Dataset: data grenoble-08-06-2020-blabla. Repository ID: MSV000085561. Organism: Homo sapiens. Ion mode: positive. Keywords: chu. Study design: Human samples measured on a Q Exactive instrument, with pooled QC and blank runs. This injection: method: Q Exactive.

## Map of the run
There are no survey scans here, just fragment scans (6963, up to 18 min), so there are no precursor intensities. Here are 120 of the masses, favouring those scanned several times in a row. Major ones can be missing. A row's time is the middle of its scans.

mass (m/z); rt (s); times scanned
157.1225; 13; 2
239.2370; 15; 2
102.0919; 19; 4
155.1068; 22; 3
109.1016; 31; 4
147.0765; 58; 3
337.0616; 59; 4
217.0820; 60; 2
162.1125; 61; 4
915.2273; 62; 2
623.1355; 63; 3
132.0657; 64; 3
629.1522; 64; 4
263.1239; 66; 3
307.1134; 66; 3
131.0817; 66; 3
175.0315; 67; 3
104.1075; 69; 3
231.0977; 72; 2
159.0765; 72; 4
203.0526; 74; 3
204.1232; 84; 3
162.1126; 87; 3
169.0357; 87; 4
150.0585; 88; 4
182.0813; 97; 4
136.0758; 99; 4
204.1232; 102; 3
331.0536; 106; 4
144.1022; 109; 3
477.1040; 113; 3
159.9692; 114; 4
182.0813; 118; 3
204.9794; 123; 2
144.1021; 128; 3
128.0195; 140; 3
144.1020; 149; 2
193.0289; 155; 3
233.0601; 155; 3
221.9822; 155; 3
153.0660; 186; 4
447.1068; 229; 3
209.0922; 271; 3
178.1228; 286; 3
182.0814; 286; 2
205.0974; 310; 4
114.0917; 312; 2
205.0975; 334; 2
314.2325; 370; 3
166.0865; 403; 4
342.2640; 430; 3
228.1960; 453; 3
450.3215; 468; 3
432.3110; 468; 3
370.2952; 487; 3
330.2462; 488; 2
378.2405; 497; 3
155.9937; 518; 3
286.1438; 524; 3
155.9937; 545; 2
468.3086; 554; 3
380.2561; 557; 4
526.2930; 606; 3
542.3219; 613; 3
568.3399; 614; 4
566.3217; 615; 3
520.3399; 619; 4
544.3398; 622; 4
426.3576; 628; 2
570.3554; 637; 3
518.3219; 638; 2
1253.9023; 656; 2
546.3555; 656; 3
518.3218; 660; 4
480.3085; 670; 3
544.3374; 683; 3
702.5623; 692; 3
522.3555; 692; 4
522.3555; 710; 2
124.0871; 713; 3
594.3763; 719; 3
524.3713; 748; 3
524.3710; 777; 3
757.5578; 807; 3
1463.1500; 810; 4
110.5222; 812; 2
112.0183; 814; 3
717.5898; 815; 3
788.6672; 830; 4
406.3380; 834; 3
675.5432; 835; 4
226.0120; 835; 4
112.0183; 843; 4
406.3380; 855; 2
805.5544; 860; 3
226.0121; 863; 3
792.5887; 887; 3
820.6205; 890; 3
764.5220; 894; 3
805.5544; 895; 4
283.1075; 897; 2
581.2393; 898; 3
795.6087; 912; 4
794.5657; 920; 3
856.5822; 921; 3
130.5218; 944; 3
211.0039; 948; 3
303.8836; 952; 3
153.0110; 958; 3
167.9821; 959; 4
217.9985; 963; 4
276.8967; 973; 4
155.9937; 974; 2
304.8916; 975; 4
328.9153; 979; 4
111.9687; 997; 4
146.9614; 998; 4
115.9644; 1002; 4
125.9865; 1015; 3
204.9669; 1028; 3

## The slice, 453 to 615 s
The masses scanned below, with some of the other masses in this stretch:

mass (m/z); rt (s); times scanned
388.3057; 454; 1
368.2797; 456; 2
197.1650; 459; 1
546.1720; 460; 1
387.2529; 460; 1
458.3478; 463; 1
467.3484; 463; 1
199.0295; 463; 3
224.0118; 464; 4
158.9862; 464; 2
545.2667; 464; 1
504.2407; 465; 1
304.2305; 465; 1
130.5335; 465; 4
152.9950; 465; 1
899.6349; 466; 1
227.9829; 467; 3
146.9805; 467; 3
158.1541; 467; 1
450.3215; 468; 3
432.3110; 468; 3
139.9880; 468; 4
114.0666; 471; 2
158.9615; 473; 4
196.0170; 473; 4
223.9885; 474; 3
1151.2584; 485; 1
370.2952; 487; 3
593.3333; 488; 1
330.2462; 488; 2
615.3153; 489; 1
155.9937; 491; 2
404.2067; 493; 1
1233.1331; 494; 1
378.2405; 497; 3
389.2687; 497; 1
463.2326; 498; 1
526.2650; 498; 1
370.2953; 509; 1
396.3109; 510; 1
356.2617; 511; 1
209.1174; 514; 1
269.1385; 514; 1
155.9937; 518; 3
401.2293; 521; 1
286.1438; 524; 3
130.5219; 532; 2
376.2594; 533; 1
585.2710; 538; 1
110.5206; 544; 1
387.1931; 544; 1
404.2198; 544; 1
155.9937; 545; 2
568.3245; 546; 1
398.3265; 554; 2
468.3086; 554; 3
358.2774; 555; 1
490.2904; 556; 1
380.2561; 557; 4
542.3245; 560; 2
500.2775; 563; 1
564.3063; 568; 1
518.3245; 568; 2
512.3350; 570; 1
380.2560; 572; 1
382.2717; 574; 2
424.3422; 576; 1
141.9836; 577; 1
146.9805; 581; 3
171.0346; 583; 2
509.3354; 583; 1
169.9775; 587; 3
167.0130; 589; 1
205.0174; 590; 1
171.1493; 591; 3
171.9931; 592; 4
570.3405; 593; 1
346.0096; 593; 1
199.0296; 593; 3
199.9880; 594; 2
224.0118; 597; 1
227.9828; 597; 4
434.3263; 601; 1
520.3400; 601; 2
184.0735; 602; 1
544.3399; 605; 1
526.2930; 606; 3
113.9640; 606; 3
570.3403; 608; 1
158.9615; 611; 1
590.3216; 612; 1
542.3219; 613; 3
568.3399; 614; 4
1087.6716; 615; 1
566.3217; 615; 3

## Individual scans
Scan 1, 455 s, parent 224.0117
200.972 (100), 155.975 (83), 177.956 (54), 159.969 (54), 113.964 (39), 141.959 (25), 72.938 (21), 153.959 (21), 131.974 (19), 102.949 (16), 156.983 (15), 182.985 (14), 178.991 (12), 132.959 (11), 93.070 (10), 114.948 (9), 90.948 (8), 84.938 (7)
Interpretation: Reads as inorganic or metal-containing ion.

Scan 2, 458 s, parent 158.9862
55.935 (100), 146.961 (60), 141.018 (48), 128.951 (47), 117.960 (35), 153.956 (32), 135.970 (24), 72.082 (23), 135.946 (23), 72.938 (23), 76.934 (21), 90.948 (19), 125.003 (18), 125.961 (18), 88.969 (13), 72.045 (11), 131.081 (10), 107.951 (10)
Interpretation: Reads as inorganic or metal-containing ion.

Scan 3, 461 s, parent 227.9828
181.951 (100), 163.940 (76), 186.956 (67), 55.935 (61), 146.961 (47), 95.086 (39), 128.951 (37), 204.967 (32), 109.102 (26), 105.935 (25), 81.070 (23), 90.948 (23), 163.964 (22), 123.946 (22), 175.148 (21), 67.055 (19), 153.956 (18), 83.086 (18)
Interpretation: Reads as inorganic or metal-containing ion.

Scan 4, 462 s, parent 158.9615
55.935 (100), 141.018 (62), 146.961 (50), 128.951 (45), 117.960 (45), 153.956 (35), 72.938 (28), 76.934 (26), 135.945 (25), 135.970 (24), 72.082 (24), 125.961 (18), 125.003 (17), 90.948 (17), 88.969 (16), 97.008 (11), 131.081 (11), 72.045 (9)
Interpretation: Reads as salt cluster ion.

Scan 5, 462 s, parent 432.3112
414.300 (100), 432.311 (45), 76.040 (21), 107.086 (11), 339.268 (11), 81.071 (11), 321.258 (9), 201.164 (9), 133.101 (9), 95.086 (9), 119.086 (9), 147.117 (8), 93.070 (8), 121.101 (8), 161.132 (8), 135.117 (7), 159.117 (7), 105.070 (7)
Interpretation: Composition C26H42NO4+; not identified further.

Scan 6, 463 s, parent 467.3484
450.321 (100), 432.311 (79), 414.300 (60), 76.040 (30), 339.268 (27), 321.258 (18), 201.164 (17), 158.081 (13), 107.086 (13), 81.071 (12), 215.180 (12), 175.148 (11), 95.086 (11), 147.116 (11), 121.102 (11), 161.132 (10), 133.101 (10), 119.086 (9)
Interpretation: Composition C26H47N2O5+; not identified further.

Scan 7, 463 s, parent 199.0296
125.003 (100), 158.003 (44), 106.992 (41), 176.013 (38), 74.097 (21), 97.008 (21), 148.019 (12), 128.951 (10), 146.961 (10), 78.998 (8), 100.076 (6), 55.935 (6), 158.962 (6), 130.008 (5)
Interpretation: No formula scored well. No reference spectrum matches.

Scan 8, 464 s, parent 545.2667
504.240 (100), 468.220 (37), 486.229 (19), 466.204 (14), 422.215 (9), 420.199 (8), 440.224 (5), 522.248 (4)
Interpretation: Ranked ion formulas (unconfirmed): C20H41N4O13+, score 0.12. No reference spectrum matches.

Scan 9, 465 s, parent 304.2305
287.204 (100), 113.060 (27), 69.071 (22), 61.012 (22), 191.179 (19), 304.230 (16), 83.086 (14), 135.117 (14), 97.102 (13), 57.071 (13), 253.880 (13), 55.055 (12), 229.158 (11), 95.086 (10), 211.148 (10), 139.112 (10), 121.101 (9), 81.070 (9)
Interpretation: Composition C16H34NO2S+; not identified further.
Fragment ions: 304.230 C16H34NO2S+ precursor; 191.179 C14H23+; 139.112 C9H15O+; 135.117 C10H15+; 121.101 C9H13+; 113.060 C6H9O2+; 97.102 C7H13+; 95.086 C7H11+; 83.086 C6H11+; 81.070 C6H9+; 69.071 C5H9+; 61.012 C2H5S+; 57.071 C4H9+; 55.055 C4H7+

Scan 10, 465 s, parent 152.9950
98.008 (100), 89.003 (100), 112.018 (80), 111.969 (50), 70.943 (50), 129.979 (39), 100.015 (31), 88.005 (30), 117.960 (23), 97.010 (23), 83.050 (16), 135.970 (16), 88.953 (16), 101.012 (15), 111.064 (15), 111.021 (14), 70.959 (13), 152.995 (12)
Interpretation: Mass differences fit NH3 to 135.970. No formula scored well. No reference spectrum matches.

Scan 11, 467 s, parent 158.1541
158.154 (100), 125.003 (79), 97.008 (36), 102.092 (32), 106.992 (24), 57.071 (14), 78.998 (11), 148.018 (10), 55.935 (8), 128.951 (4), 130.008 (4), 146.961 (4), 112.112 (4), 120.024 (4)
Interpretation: Tentative composition C9H20NO+.

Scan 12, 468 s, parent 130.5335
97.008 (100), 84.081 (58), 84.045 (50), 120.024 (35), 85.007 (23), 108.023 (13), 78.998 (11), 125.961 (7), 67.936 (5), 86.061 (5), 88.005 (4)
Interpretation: No formula scored well. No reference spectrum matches.

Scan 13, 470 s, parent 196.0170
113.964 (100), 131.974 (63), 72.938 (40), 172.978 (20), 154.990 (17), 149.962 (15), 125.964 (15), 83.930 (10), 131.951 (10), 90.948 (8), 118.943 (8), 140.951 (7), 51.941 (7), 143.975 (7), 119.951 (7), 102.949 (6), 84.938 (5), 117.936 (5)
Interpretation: Reads as inorganic or metal-containing ion.

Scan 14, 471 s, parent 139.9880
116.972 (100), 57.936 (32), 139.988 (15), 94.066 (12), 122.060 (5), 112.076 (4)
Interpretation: Reads as inorganic or metal-containing ion.

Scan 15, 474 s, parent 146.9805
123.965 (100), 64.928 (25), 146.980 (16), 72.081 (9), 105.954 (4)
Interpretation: Reads as inorganic or metal-containing ion. A better scan would help confirm this.

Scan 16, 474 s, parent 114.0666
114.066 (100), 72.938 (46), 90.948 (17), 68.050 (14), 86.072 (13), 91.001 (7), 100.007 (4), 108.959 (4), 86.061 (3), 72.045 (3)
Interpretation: Tentative composition C4H8N3O+. A better scan would help confirm this.

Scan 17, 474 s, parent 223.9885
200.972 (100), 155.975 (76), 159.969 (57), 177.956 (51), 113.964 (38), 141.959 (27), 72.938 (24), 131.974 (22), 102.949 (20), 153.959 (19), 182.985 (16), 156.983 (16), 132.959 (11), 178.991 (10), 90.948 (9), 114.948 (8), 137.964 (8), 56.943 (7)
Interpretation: Reads as inorganic or metal-containing ion.

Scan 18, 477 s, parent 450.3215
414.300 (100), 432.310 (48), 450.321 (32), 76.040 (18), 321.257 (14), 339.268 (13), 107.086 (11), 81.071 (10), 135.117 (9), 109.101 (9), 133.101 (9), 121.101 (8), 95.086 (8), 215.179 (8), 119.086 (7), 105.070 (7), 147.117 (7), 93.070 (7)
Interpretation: [M+H]+ of C26H43NO5; best candidate, uncertain: glycodeoxycholic acid, CC(CCC(=O)NCC(=O)O)C1CCC2C3CCC4CC(O)CCC4(C)C3CC(O)C12C.

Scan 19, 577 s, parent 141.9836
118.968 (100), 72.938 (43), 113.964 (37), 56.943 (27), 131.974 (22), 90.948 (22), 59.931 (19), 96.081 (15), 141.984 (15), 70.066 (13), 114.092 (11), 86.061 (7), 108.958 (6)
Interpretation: Probably not a sample metabolite as such: chromium adduct ion, CrC2H6N2O2+.

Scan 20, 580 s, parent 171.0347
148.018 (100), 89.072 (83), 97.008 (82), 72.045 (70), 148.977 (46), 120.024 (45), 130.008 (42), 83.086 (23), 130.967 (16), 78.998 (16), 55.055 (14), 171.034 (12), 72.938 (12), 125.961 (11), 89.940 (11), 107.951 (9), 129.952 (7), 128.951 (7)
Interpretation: No formula scored well. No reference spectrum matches.

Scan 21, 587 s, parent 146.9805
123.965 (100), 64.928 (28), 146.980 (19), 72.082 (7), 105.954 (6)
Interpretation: Reads as inorganic or metal-containing ion. A better scan would help confirm this.

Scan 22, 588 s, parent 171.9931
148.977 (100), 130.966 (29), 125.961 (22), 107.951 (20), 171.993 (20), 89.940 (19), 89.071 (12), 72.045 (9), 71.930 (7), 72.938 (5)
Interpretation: Reads as inorganic or metal-containing ion.

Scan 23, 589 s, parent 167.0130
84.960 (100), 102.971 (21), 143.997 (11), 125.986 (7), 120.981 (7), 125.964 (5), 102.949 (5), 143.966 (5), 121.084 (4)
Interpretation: Reads as inorganic or metal-containing ion.

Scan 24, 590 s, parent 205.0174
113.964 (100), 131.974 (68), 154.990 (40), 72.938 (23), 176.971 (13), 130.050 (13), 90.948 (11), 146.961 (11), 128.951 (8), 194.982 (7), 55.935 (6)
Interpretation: Reads as inorganic or metal-containing ion.

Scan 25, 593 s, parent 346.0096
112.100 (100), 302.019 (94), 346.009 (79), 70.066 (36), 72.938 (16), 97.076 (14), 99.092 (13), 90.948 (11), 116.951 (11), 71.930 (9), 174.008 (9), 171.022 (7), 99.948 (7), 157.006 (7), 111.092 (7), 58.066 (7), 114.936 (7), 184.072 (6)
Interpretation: Probably not a sample metabolite as such: iron adduct ion, FeC10H14N2O8+.

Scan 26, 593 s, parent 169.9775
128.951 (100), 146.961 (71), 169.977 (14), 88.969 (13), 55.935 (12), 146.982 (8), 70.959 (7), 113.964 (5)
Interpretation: Reads as inorganic or metal-containing ion.

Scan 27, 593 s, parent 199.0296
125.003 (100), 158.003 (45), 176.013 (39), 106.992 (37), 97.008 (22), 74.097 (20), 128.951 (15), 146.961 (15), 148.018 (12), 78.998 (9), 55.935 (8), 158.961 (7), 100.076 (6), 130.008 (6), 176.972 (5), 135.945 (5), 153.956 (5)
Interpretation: No formula scored well. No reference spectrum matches.

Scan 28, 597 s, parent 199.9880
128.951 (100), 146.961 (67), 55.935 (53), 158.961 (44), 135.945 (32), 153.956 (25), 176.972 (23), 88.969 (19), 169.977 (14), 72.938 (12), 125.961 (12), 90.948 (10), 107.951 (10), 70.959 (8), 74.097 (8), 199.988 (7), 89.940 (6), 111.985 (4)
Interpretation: Reads as inorganic or metal-containing ion.

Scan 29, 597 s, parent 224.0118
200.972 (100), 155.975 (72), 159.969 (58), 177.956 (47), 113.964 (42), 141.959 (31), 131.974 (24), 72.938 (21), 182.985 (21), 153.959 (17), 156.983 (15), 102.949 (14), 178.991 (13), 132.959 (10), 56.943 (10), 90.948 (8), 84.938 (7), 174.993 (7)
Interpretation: Reads as inorganic or metal-containing ion.

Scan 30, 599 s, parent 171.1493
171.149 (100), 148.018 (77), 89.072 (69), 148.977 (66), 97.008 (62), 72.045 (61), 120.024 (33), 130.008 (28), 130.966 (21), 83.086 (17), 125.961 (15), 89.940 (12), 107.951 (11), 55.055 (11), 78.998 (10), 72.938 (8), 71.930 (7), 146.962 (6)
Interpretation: Tentative composition C9H19N2O+. Possibly formed in the source. Some main peaks are unassigned, so the spectrum may be mixed.

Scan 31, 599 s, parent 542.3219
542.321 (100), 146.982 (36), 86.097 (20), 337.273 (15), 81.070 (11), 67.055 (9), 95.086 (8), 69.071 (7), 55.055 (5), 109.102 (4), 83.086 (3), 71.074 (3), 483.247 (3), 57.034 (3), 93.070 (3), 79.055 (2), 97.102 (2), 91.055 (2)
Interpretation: Probably LPC 18:2, C26H50NO7P, as [M+Na]+.
Fragment ions: 542.321 C26H50NNaO7P+ precursor; 337.273 C19H38NaO3+; 146.982 C2H5NaO4P+; 109.102 C8H13+; 97.102 C7H13+; 95.086 C7H11+; 93.070 C7H9+; 91.055 C7H7+; 86.097 C5H12N+; 83.086 C6H11+; 81.070 C6H9+; 79.055 C6H7+; 69.071 C5H9+; 67.055 C5H7+; 57.034 C3H5O+; 55.055 C4H7+

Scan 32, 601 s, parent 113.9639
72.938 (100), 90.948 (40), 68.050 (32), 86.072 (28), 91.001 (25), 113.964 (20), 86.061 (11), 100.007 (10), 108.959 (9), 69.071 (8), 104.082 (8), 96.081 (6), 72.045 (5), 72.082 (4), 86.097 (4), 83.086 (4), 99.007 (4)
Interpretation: Probably not a sample metabolite as such: iron adduct ion, FeC2H4NO+.

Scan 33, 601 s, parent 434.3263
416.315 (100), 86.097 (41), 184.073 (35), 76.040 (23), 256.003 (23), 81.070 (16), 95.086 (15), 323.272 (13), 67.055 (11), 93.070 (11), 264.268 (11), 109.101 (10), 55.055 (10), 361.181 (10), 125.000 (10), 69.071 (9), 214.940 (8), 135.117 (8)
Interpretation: Fragments with one fitting formula: 135.117 C10H15+, 109.101 C8H13+, 95.086 C7H11+, 93.070 C7H9+, 86.097 C5H12N+, 81.070 C6H9+, 76.040 C2H6NO2+, 69.071 C5H9+, 67.055 C5H7+, 55.055 C4H7+. No formula scored well. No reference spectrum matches.

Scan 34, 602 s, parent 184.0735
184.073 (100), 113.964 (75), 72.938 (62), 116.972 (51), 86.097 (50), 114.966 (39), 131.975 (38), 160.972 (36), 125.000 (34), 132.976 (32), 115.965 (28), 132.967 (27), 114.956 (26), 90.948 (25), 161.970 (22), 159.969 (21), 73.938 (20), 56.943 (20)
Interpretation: Composition C5H15NO4P+; not identified further. Possibly formed in the source. Some main peaks are unassigned, so the spectrum may be mixed.

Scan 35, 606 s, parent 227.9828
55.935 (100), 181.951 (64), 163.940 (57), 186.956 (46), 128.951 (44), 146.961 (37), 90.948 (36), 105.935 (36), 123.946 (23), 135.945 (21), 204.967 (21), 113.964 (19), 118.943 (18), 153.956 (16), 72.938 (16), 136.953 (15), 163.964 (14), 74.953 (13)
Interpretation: Reads as inorganic or metal-containing ion.

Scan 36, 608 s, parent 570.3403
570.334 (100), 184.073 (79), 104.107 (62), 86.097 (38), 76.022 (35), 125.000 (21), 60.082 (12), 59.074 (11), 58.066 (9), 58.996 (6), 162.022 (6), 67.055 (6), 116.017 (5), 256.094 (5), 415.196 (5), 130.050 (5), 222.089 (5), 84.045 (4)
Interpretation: Fragments with one fitting formula: 104.107 C5H14NO+, 86.097 C5H12N+, 84.045 C4H6NO+, 67.055 C5H7+. Possible markers: 104.107 (choline). No formula scored well. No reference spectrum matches.

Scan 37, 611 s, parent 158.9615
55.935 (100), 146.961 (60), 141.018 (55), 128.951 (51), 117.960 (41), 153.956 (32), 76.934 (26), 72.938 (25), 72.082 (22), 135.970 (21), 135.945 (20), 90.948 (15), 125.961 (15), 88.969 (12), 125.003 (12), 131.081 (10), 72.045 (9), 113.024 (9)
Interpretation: Reads as salt cluster ion.

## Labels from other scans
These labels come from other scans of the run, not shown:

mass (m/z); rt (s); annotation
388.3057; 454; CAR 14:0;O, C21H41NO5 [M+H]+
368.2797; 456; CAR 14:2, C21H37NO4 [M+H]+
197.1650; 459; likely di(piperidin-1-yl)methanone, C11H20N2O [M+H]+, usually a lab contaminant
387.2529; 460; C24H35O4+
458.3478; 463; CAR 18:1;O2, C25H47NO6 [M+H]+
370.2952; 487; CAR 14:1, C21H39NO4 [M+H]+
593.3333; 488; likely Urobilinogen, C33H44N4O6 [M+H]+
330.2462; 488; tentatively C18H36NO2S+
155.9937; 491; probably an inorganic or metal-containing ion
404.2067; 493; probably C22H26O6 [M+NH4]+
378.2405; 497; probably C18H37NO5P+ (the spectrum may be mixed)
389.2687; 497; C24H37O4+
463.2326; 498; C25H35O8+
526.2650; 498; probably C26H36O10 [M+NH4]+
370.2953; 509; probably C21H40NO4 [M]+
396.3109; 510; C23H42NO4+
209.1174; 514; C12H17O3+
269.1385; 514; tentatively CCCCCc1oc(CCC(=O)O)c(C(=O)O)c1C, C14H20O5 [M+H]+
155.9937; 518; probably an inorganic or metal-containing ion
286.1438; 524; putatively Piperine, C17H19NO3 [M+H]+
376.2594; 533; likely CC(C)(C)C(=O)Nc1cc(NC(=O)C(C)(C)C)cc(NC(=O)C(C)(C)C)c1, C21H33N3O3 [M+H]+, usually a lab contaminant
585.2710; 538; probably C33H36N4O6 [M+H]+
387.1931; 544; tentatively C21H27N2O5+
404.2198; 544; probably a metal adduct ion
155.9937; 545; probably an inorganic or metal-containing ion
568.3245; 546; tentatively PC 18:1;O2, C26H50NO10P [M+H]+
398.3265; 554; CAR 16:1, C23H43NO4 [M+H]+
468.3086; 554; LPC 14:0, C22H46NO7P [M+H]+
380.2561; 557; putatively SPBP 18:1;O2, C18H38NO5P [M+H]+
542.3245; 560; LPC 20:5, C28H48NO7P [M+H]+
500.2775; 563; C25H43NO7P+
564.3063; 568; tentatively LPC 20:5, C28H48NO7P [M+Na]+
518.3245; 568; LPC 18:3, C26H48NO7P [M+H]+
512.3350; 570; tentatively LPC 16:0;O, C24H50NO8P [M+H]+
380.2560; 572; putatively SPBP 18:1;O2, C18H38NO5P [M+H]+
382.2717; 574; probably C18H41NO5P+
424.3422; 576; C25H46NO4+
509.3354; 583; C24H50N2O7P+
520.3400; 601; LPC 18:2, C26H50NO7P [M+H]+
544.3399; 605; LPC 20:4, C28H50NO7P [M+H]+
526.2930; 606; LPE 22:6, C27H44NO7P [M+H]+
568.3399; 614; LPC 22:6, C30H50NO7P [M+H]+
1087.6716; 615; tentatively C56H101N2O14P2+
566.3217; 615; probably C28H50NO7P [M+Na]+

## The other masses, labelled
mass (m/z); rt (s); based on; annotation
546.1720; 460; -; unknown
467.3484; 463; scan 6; probably C26H47N2O5+
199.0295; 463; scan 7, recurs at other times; unknown (perhaps background, or a peak's tail)
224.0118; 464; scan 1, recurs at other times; probably an inorganic or metal-containing ion (perhaps background, or a peak's tail)
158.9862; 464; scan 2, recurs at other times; probably an inorganic or metal-containing ion (perhaps background, or a peak's tail)
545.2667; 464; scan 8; unknown
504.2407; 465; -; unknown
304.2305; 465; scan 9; C16H34NO2S+
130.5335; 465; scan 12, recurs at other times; unknown (perhaps background, or a peak's tail)
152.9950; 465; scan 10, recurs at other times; unknown (perhaps background, or a peak's tail)
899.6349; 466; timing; probably [2M+H]+ of the molecule that gives 450.3215 (tentatively glycodeoxycholic acid)
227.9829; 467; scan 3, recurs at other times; probably an inorganic or metal-containing ion (perhaps background, or a peak's tail)
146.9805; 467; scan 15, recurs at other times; probably an inorganic or metal-containing ion (perhaps background, or a peak's tail)
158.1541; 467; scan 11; tentatively C9H20NO+
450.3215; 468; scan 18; tentatively glycodeoxycholic acid, C26H43NO5 [M+H]+
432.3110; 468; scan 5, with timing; probably [M+H-H2O]+ of the molecule that gives 450.3215 (tentatively glycodeoxycholic acid)
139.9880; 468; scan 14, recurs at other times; probably an inorganic or metal-containing ion (perhaps background, or a peak's tail)
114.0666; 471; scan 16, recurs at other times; tentatively C4H8N3O+ (perhaps background, or a peak's tail)
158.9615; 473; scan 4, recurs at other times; probably a salt cluster ion (perhaps background, or a peak's tail)
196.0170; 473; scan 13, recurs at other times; probably an inorganic or metal-containing ion (perhaps background, or a peak's tail)
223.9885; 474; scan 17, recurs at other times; probably an inorganic or metal-containing ion (perhaps background, or a peak's tail)
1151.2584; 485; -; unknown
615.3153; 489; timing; probably [M+Na]+ of the molecule that gives 593.3333 (likely Urobilinogen)
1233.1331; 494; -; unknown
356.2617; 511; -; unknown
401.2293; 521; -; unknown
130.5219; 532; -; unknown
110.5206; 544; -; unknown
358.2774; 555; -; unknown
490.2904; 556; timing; probably [M+Na]+ of the molecule that gives 468.3086 (LPC 14:0)
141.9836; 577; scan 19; probably a chromium adduct ion
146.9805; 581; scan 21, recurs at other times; probably an inorganic or metal-containing ion (perhaps background, or a peak's tail)
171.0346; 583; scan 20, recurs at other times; unknown (perhaps background, or a peak's tail)
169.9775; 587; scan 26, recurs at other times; probably an inorganic or metal-containing ion (perhaps background, or a peak's tail)
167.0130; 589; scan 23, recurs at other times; probably an inorganic or metal-containing ion (perhaps background, or a peak's tail)
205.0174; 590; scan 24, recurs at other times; probably an inorganic or metal-containing ion (perhaps background, or a peak's tail)
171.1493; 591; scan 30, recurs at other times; tentatively C9H19N2O+ (the spectrum may be mixed) (perhaps background, or a peak's tail)
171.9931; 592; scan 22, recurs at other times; probably an inorganic or metal-containing ion (perhaps background, or a peak's tail)
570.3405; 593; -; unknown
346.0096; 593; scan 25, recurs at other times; probably an iron adduct ion (perhaps background, or a peak's tail)
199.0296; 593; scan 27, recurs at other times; unknown (perhaps background, or a peak's tail)
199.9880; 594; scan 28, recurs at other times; probably an inorganic or metal-containing ion (perhaps background, or a peak's tail)
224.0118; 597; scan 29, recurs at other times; probably an inorganic or metal-containing ion (perhaps background, or a peak's tail)
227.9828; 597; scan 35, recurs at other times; probably an inorganic or metal-containing ion (perhaps background, or a peak's tail)
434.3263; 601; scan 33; unknown
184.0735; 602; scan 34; probably C5H15NO4P+ (the spectrum may be mixed)
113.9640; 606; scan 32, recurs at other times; probably an iron adduct ion (perhaps background, or a peak's tail)
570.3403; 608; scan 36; unknown
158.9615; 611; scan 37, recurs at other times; probably a salt cluster ion (perhaps background, or a peak's tail)
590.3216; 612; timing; probably [M+Na]+ of the molecule that gives 568.3399 (LPC 22:6)
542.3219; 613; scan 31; likely LPC 18:2, C26H50NO7P [M+Na]+

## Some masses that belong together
- At 468 s, 3 masses probably come from one molecule, tentatively glycodeoxycholic acid (C26H43NO5): 450.3215 [M+H]+, 432.3110 [M+H-H2O]+ and 899.6349 [2M+H]+.
- At 488 s, 2 masses probably come from one molecule, likely Urobilinogen (C33H44N4O6): 593.3333 [M+H]+ and 615.3153 [M+Na]+.
- At 554 s, 2 masses probably come from one molecule, LPC 14:0 (C22H46NO7P): 468.3086 [M+H]+ and 490.2904 [M+Na]+.
- At 614 s, 2 masses probably come from one molecule, LPC 22:6 (C30H50NO7P): 568.3399 [M+H]+ and 590.3216 [M+Na]+.